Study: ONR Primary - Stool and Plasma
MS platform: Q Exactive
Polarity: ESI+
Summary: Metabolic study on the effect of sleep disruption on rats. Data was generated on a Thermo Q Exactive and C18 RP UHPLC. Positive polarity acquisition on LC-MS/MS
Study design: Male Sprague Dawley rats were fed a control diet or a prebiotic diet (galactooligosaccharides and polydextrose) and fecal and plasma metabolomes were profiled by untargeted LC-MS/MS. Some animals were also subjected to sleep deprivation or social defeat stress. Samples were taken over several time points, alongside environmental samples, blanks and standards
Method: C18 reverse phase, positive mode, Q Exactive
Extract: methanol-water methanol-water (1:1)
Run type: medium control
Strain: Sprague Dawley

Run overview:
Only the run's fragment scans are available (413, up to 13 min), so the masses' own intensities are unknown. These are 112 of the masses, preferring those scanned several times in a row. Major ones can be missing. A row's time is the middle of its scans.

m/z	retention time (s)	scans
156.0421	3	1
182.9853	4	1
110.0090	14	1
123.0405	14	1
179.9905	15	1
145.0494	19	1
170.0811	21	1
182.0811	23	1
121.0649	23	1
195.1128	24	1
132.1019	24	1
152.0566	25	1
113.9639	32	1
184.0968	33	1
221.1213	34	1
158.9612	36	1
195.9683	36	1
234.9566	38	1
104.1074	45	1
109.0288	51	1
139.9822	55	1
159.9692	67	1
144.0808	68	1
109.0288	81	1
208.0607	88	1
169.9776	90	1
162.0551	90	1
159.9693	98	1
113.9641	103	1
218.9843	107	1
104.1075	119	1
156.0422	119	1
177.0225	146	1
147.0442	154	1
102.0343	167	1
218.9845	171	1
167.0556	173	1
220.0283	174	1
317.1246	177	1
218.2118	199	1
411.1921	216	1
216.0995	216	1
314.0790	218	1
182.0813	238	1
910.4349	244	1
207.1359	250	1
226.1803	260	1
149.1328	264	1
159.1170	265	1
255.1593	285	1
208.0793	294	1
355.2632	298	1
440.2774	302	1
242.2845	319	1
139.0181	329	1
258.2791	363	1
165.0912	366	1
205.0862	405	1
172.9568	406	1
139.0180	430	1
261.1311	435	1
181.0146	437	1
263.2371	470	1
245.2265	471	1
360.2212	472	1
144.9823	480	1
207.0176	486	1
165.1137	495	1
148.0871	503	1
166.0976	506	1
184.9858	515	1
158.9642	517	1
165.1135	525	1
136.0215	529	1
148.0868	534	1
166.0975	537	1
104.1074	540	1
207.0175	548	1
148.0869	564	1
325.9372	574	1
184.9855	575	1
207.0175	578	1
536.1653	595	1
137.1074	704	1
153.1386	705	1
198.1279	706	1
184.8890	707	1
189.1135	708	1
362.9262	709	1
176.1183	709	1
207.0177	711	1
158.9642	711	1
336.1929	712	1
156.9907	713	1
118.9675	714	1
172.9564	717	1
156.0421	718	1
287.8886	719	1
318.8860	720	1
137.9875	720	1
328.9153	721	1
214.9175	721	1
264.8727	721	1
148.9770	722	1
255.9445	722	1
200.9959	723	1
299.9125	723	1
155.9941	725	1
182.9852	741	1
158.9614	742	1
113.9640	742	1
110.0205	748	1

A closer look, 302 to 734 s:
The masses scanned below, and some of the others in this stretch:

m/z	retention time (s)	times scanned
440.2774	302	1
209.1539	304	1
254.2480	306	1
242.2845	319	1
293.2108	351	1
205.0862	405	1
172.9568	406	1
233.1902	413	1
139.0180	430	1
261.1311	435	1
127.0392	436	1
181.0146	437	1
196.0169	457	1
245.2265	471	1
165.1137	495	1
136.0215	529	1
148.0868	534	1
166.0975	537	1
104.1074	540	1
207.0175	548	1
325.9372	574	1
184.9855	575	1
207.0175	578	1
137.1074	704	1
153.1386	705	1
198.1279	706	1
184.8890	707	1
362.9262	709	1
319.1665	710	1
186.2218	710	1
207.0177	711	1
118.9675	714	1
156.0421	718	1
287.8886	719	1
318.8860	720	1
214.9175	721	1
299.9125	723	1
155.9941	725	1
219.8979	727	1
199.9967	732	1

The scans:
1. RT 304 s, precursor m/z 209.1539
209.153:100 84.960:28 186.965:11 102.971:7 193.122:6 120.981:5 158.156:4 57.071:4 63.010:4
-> Ion formula probably C13H21O2+. A better scan would help confirm this.

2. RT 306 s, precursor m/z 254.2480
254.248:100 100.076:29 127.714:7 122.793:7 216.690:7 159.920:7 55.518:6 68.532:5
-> Composition C16H32NO+; not identified further. A better scan would help confirm this.

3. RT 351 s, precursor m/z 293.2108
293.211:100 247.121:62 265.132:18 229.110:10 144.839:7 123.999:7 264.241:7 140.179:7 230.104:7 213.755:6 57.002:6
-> Composition C18H29O3+; not identified further. A better scan would help confirm this.

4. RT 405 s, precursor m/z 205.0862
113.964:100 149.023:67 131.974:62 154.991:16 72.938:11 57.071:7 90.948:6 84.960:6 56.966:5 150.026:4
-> Composition C12H13O3+; not identified further. Much of the strong signal is not assigned to this ion.

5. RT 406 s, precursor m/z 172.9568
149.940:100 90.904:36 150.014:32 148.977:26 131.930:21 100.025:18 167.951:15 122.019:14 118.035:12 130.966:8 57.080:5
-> Reads as inorganic or metal-containing ion. Confidence 0.80.

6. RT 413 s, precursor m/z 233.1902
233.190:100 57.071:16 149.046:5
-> C16H25O+; most likely C16H24O as [M+H]+. No structure assigned. A better scan would help confirm this. Confidence 0.74.
Peaks: 57.071: C4H9+ | 233.190: C16H25O+ (precursor)
Structure candidates for C16H26O2 [M+H-H2O]+, most likely first: CC(C)COC(Cc1ccccc1)OCC(C)C: 10% | none of these: 90%

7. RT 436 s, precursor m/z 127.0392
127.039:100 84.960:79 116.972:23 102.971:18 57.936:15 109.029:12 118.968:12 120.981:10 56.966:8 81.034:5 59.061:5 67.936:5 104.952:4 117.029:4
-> Ion formula probably C6H7O3+. Much of the strong signal is not assigned to this ion.

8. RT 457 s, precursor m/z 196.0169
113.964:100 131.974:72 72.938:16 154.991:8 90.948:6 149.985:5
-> Reads as inorganic or metal-containing ion. Confidence 0.80.

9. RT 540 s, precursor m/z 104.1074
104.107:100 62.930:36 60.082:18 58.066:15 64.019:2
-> Best structure, with high confidence: Choline, C[N+](C)(C)CCO (C5H14NO, [M]+).

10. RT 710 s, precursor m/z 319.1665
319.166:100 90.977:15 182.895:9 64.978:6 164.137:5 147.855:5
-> Ion formula probably C18H19N6+. Another ion of the same compound would help confirm this.

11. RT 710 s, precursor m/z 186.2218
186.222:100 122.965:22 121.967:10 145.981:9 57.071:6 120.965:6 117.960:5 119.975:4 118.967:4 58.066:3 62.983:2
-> Ion formula probably C12H28N+.

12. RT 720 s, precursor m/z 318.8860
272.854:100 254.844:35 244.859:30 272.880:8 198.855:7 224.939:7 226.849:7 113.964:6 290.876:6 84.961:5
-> Reads as inorganic or metal-containing ion. Confidence 0.80.

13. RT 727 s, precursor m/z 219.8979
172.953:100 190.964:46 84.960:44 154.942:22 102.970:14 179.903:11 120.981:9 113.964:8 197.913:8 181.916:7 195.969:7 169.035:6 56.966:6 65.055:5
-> Reads as inorganic or metal-containing ion. Confidence 0.80.

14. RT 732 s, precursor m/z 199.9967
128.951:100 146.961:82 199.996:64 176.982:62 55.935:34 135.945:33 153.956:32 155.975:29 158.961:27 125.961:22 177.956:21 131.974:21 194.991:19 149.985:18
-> Reads as inorganic or metal-containing ion. Confidence 0.80.

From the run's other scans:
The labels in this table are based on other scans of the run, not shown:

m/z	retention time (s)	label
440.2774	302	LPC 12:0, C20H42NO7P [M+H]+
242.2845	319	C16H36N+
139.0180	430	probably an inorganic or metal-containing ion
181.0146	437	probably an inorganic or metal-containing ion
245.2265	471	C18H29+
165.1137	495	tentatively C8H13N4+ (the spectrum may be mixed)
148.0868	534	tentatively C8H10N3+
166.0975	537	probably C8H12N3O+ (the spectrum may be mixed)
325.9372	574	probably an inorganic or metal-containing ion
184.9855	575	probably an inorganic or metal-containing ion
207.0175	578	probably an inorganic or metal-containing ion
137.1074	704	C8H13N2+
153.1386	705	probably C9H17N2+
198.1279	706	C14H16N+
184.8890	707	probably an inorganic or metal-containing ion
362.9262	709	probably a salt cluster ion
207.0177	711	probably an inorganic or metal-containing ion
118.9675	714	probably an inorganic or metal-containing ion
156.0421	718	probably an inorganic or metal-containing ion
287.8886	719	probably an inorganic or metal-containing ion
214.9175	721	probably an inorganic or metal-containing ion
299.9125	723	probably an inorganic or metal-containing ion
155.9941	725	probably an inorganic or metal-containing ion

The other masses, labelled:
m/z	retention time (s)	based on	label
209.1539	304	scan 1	tentatively C13H21O2+
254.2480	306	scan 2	probably C16H32NO+
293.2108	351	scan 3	probably C18H29O3+
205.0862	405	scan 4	probably C12H13O3+ (the spectrum may be mixed)
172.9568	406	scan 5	probably an inorganic or metal-containing ion
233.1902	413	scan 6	probably C16H24O [M+H]+
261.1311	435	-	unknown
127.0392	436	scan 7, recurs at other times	tentatively C6H7O3+ (the spectrum may be mixed) (perhaps background, or a peak's tail)
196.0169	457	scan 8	probably an inorganic or metal-containing ion
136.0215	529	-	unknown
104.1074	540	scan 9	likely Choline, C5H14NO [M]+
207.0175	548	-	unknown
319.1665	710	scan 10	tentatively C18H19N6+
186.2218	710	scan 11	tentatively C12H28N+
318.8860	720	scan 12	probably an inorganic or metal-containing ion
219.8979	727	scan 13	probably an inorganic or metal-containing ion
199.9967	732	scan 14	probably an inorganic or metal-containing ion